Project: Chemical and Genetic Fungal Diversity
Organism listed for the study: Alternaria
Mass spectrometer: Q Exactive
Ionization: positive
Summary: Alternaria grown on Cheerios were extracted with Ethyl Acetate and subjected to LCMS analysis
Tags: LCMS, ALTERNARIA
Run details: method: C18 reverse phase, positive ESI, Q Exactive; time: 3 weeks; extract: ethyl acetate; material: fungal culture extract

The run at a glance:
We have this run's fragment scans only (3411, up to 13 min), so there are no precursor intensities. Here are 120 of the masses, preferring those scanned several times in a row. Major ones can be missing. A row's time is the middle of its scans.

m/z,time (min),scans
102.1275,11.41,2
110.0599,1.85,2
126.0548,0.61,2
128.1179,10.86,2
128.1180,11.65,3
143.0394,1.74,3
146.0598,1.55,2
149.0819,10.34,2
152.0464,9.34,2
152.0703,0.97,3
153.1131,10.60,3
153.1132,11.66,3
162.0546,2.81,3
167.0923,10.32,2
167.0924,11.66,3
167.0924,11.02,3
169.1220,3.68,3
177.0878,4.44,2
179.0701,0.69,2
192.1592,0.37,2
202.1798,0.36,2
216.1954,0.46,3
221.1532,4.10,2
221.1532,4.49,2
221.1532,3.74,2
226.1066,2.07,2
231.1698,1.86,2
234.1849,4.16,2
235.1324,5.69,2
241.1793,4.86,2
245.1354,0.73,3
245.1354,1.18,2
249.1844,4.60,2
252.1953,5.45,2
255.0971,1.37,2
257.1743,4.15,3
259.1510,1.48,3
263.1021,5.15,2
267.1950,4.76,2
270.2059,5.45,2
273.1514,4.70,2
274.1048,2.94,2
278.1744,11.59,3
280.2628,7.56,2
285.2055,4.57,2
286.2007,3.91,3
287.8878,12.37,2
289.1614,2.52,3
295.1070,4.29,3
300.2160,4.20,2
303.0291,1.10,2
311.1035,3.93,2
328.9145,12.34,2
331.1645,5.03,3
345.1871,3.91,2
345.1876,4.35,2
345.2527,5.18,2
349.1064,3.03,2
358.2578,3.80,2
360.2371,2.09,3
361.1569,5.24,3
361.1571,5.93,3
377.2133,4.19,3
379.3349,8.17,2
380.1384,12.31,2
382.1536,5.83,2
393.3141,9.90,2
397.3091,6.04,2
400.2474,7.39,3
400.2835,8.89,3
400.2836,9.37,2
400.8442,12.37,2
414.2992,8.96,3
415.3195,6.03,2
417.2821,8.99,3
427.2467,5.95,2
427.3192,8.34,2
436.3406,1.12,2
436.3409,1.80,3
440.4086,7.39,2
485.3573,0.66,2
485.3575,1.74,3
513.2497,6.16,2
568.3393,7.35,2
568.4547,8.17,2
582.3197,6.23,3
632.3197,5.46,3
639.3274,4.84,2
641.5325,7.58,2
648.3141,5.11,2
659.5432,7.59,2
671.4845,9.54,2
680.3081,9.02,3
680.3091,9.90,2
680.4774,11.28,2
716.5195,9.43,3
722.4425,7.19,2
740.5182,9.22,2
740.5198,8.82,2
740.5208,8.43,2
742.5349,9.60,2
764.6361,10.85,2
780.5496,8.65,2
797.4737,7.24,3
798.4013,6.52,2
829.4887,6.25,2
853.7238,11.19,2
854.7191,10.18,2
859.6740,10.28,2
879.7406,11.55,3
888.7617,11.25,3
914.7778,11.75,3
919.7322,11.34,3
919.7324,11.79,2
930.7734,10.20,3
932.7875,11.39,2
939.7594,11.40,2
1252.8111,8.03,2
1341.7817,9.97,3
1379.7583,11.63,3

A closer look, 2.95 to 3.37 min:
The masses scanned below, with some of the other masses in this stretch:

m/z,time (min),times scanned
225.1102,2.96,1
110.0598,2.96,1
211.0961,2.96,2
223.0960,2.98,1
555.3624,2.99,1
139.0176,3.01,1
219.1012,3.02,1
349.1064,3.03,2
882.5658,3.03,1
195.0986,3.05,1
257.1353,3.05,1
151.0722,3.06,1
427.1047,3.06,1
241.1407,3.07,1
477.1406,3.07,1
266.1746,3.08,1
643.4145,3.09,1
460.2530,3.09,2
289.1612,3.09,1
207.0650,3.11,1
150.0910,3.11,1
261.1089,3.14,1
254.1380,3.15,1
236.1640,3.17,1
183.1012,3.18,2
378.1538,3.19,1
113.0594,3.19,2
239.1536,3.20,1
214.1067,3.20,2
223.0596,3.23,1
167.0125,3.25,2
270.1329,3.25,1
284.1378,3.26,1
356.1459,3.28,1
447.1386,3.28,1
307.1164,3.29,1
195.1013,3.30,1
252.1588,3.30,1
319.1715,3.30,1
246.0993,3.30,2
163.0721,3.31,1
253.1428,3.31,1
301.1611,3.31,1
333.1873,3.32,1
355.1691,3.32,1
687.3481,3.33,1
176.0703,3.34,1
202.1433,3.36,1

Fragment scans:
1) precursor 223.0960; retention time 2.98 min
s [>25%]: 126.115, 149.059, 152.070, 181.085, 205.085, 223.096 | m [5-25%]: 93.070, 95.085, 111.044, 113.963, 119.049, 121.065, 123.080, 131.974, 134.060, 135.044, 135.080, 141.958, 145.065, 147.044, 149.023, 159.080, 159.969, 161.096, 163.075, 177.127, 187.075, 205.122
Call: The ion is C12H15O4+. (p = 0.99).
Annotated peaks:
  93.070 C7H9+
  95.085 C7H11+
  111.044 C6H7O2+
  119.049 C8H7O+
  121.065 C8H9O+
  123.080 C8H11O+
  135.044 C8H7O2+
  135.080 C9H11O+
  145.065 C10H9O+
  147.044 C9H7O2+
  149.023 C8H5O3+
  149.059 C9H9O2+
  159.080 C11H11O+
  161.096 C11H13O+
  163.075 C10H11O2+
  181.085 C10H13O3+
  187.075 C12H11O2+
  205.085 C12H13O3+
  223.096 precursor

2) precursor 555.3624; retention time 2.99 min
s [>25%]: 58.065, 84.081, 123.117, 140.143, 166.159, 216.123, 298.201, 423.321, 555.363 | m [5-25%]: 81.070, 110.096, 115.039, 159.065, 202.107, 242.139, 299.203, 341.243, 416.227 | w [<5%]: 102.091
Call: C29H51N2O8+; most likely C29H50N2O8 as [M+H]+. No structure assigned. (p = 0.90).
Annotated peaks:
  58.065 C3H8N+
  81.070 C6H9+
  84.081 C5H10N+
  102.091 C5H12NO+
  110.096 C7H12N+
  115.039 C5H7O3+
  123.117 C9H15+
  140.143 C9H18N+
  159.065 C7H11O4+
  166.159 C11H20N+
  202.107 C9H16NO4+
  216.123 C10H18NO4+
  242.139 C12H20NO4+
  298.201 C16H28NO4+
  341.243 C18H33N2O4+
  416.227 C20H34NO8+
  423.321 C24H43N2O4+
  555.363 precursor

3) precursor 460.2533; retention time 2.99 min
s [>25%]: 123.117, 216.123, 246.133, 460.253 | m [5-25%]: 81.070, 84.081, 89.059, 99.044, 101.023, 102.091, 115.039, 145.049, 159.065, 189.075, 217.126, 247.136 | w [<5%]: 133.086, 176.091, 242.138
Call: Tentative composition C22H38NO9+. (p = 0.87).
Annotated peaks:
  81.070 C6H9+
  84.081 C5H10N+
  89.059 C4H9O2+
  99.044 C5H7O2+
  101.023 C4H5O3+
  102.091 C5H12NO+
  115.039 C5H7O3+
  123.117 C9H15+
  133.086 C6H13O3+
  145.049 C6H9O4+
  159.065 C7H11O4+
  176.091 C7H14NO4+
  189.075 C8H13O5+
  216.123 C10H18NO4+
  242.138 C12H20NO4+
  246.133 C11H20NO5+
  460.253 precursor

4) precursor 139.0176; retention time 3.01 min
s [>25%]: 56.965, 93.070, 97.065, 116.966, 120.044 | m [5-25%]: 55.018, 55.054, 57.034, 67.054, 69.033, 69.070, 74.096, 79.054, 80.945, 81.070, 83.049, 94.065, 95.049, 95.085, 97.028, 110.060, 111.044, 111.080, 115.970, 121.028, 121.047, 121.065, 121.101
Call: Fragments with one fitting formula: 57.034 C3H5O+, 55.054 C4H7+.

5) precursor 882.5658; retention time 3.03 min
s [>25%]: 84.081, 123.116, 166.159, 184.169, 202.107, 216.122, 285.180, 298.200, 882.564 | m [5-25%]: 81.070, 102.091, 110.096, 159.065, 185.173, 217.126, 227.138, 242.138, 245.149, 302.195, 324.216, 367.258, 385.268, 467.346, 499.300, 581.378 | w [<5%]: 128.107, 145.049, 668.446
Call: Fragments with one fitting formula: 166.159 C11H20N+, 159.065 C7H11O4+, 123.116 C9H15+, 110.096 C7H12N+, 102.091 C5H12NO+, 84.081 C5H10N+, 81.070 C6H9+. Often a marker: 84.081 (lysine or pipecolate immonium); isomers are possible.

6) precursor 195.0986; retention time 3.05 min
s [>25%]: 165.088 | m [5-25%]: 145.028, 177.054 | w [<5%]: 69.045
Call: Tentative composition C7H11N6O+. May be an in-source fragment. (p = 0.87).
Annotated peaks:
  69.045 C3H5N2+
  165.088 C6H9N6+

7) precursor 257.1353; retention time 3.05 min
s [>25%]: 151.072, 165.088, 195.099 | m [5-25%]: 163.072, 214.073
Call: Tentative composition C9H17N6O3+. (p = 0.64).
Annotated peaks:
  163.072 C6H7N6+
  165.088 C6H9N6+
  195.099 C7H11N6O+
Ranked candidates for C9H16N6O3 [M+H]+:
  COCNc1nc(NCC=O)nc(NCOC)n1 0.11
  N-[4,6-bis(methoxymethylamino)-1,3,5-triazin-2-yl]acetamide, COCNc1nc(NCOC)nc(NC(C)=O)n1 0.05
  not listed 0.84

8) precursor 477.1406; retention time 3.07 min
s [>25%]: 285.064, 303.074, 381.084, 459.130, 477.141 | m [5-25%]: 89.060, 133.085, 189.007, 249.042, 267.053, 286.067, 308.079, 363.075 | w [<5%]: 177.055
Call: Neutral losses: H2O to 459.130. Fragments with one fitting formula: 133.085 C6H13O3+, 89.060 C4H9O2+. Tentative formulas, best first: C19H26N4NaO7S+, score 0.27.

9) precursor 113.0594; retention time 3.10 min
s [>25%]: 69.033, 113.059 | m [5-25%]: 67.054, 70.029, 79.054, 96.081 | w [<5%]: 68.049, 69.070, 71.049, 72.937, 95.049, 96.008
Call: [M+H-H2O]+ of C6H10O3; best candidate, uncertain: (Hydroxyethyl)methacrylate, C=C(C)C(=O)OCCO. (p = 0.66).
Annotated peaks:
  67.054 C5H7+
  69.033 C4H5O+
  69.070 C5H9+
  71.049 C4H7O+
  95.049 C6H7O+
  113.059 precursor
Ranked candidates for C6H10O3 [M+H-H2O]+:
  (Hydroxyethyl)methacrylate, C=C(C)C(=O)OCCO 0.66
  not listed 0.34

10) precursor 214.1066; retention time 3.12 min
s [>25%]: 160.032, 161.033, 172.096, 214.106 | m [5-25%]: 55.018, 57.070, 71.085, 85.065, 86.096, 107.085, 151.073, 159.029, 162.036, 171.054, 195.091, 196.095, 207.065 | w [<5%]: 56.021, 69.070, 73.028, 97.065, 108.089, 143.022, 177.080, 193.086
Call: The ion is C10H16NO4+. This scan alone may not settle the call.

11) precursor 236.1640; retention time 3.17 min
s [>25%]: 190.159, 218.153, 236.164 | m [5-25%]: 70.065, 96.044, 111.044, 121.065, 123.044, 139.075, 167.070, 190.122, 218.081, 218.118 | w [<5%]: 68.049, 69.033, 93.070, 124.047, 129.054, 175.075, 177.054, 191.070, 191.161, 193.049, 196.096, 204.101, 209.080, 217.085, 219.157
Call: The ion is C14H22NO2+. (p = 0.99).
Annotated peaks:
  68.049 C4H6N+
  69.033 C4H5O+
  70.065 C4H8N+
  93.070 C7H9+
  96.044 C5H6NO+
  111.044 C6H7O2+
  121.065 C8H9O+
  123.044 C7H7O2+
  139.075 C8H11O2+
  190.122 C12H16NO+
  190.159 C13H20N+
  218.153 C14H20NO+
  236.164 precursor

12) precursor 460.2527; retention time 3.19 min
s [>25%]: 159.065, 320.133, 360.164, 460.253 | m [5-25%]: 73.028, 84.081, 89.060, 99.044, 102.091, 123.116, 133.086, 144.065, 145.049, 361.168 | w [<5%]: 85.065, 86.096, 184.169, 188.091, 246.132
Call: C22H38NO9+; most likely C22H37NO9 as [M+H]+. No structure assigned. (p = 0.78).
Annotated peaks:
  73.028 C3H5O2+
  84.081 C5H10N+
  85.065 C5H9O+
  86.096 C5H12N+
  89.060 C4H9O2+
  99.044 C5H7O2+
  102.091 C5H12NO+
  123.116 C9H15+
  133.086 C6H13O3+
  144.065 C6H10NO3+
  145.049 C6H9O4+
  159.065 C7H11O4+
  184.169 C11H22NO+
  188.091 C8H14NO4+
  246.132 C11H20NO5+
  320.133 C13H22NO8+
  360.164 C16H26NO8+
  460.253 precursor
Ranked candidates for C22H37NO9 [M+H]+:
  COC(=O)CCC(=O)OCCOC(=O)CCC(=O)OCCN1C(C)(C)CC(O)CC1(C)C (in silico) 0.18
  not listed 0.82

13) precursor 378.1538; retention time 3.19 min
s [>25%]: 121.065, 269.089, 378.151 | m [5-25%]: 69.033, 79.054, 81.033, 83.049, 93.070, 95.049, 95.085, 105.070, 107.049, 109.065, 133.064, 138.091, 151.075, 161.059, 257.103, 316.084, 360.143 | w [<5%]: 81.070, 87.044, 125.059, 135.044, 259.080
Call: Tentative composition C19H24NO7+. (p = 0.85).
Annotated peaks:
  69.033 C4H5O+
  79.054 C6H7+
  81.033 C5H5O+
  81.070 C6H9+
  83.049 C5H7O+
  87.044 C4H7O2+
  93.070 C7H9+
  95.049 C6H7O+
  95.085 C7H11+
  105.070 C8H9+
  107.049 C7H7O+
  109.065 C7H9O+
  121.065 C8H9O+
  125.059 C7H9O2+
  133.064 C9H9O+
  135.044 C8H7O2+
  138.091 C8H12NO+
  151.075 C9H11O2+
  161.059 C10H9O2+
  259.080 C11H15O7+
  269.089 C12H15NO6+•
  360.143 C19H22NO6+
  378.151 precursor

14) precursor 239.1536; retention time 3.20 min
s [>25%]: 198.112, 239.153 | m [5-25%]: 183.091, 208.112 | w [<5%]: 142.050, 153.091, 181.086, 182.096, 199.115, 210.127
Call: Tentative composition C16H19N2+.

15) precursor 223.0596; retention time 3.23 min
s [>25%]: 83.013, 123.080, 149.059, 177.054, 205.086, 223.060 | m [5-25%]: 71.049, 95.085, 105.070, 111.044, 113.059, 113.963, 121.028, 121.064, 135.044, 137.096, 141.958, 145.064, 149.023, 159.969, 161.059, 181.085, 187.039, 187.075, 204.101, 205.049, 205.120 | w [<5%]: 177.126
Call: C11H11O5+; most likely C11H10O5 as [M+H]+. No structure assigned. (p = 0.92).
Annotated peaks:
  71.049 C4H7O+
  83.013 C4H3O2+
  105.070 C8H9+
  111.044 C6H7O2+
  121.028 C7H5O2+
  121.064 C8H9O+
  123.080 C8H11O+
  135.044 C8H7O2+
  145.064 C10H9O+
  149.023 C8H5O3+
  149.059 C9H9O2+
  161.059 C10H9O2+
  177.054 C10H9O3+
  187.039 C11H7O3+
  205.049 C11H9O4+
  223.060 precursor

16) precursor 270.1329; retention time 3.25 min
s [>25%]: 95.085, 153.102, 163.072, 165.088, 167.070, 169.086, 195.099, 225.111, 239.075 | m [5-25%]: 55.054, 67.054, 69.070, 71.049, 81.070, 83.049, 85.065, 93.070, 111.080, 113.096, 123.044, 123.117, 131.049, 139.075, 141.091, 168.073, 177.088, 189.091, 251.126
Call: C13H20NO5+; most likely C13H19NO5 as [M+H]+. No structure assigned. This scan alone may not settle the call. (p = 0.85).
Annotated peaks:
  55.054 C4H7+
  67.054 C5H7+
  69.070 C5H9+
  71.049 C4H7O+
  81.070 C6H9+
  83.049 C5H7O+
  85.065 C5H9O+
  93.070 C7H9+
  95.085 C7H11+
  111.080 C7H11O+
  113.096 C7H13O+
  123.044 C7H7O2+
  123.117 C9H15+
  131.049 C9H7O+
  139.075 C8H11O2+
  141.091 C8H13O2+
  167.070 C9H11O3+
  169.086 C9H13O3+
  189.091 C12H13O2+
  225.111 C12H17O4+

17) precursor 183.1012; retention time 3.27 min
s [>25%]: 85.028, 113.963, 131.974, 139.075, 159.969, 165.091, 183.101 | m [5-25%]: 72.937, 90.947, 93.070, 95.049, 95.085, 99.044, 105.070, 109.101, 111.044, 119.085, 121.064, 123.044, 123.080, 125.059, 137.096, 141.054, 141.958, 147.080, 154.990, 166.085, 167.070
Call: C10H15O3+; most likely C10H14O3 as [M+H]+. No structure assigned. (p = 0.79).
Annotated peaks:
  85.028 C4H5O2+
  93.070 C7H9+
  95.049 C6H7O+
  95.085 C7H11+
  99.044 C5H7O2+
  105.070 C8H9+
  109.101 C8H13+
  111.044 C6H7O2+
  119.085 C9H11+
  121.064 C8H9O+
  123.044 C7H7O2+
  123.080 C8H11O+
  125.059 C7H9O2+
  137.096 C9H13O+
  139.075 C8H11O2+
  141.054 C7H9O3+
  147.080 C10H11O+
  165.091 C10H13O2+
  167.070 C9H11O3+
  183.101 precursor
Ranked candidates for C10H14O3 [M+H]+:
  Ramulosin, CC1CC2CCCC(O)=C2C(=O)O1 0.10
  not listed 0.90

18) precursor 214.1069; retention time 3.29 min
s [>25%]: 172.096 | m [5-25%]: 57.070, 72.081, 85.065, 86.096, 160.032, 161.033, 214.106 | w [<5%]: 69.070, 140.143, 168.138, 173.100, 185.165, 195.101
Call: C10H16NO4+; most likely C10H15NO4 as [M+H]+. No structure assigned. (p = 0.81).
Annotated peaks:
  57.070 C4H9+
  69.070 C5H9+
  72.081 C4H10N+
  85.065 C5H9O+
  86.096 C5H12N+
  172.096 C8H14NO3+
  214.106 precursor

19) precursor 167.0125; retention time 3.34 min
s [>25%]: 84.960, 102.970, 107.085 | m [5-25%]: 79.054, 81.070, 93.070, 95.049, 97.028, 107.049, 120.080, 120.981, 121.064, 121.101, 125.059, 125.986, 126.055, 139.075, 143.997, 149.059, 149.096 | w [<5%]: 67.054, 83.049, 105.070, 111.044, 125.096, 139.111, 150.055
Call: Reads as inorganic or metal-containing ion. This scan alone may not settle the call. (p = 0.78)

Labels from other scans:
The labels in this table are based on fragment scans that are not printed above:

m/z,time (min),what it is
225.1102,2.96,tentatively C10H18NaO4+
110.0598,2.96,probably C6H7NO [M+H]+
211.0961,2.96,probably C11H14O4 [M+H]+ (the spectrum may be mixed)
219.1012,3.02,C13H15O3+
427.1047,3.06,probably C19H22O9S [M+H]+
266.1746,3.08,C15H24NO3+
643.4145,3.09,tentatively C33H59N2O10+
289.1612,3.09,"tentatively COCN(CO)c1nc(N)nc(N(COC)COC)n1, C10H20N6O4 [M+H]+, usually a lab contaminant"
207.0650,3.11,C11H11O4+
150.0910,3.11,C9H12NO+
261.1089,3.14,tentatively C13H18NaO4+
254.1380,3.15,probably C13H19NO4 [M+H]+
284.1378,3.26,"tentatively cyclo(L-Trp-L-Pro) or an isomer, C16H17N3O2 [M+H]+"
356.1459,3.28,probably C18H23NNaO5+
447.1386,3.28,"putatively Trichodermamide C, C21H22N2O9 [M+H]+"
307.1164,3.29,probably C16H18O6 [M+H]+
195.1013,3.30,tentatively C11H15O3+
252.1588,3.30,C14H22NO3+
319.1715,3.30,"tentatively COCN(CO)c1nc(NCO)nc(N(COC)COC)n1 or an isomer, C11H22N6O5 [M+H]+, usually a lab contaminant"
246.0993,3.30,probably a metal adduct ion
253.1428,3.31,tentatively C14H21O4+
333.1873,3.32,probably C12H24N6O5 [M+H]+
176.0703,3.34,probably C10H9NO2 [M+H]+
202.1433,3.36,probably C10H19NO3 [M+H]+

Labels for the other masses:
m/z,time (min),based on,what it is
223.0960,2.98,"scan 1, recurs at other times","C12H15O4+ (perhaps background, or a peak's tail)"
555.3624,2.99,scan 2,probably C29H50N2O8 [M+H]+
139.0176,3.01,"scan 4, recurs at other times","unknown (perhaps background, or a peak's tail)"
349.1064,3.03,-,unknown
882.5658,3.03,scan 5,unknown
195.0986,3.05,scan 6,tentatively C7H11N6O+
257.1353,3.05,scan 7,tentatively C9H17N6O3+
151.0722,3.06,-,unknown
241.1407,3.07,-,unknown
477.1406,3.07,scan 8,unknown
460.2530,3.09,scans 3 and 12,probably C22H37NO9 [M+H]+
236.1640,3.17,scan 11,C14H22NO2+
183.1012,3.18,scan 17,probably C10H14O3 [M+H]+
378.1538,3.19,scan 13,tentatively C19H24NO7+
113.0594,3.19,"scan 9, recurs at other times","tentatively (Hydroxyethyl)methacrylate, C6H10O3 [M+H-H2O]+, usually a lab contaminant (perhaps background, or a peak's tail)"
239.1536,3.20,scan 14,tentatively C16H19N2+
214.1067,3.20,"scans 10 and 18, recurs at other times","probably C10H15NO4 [M+H]+ (perhaps background, or a peak's tail)"
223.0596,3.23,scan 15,probably C11H10O5 [M+H]+
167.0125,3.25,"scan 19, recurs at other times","probably an inorganic or metal-containing ion (perhaps background, or a peak's tail)"
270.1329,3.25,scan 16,probably C13H19NO5 [M+H]+
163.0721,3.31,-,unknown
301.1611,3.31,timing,"probably [M+H-H2O]+ of the molecule that gives 319.1715 (tentatively COCN(CO)c1nc(NCO)nc(N(COC)COC)n1 or an isomer), usually a lab contaminant"
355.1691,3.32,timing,probably [M+Na]+ of the molecule that gives 333.1873 (C12H24N6O5)
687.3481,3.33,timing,probably [2M+Na]+ of the molecule that gives 333.1873 (C12H24N6O5)

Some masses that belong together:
- At 3.30 min, 2 masses probably come from one molecule, tentatively COCN(CO)c1nc(NCO)nc(N(COC)COC)n1 or an isomer (C11H22N6O5), usually a lab contaminant: 319.1715 [M+H]+ and 301.1611 [M+H-H2O]+.
- At 3.32 min, 3 masses probably come from one molecule, C12H24N6O5: 333.1873 [M+H]+, 355.1691 [M+Na]+ and 687.3481 [2M+Na]+.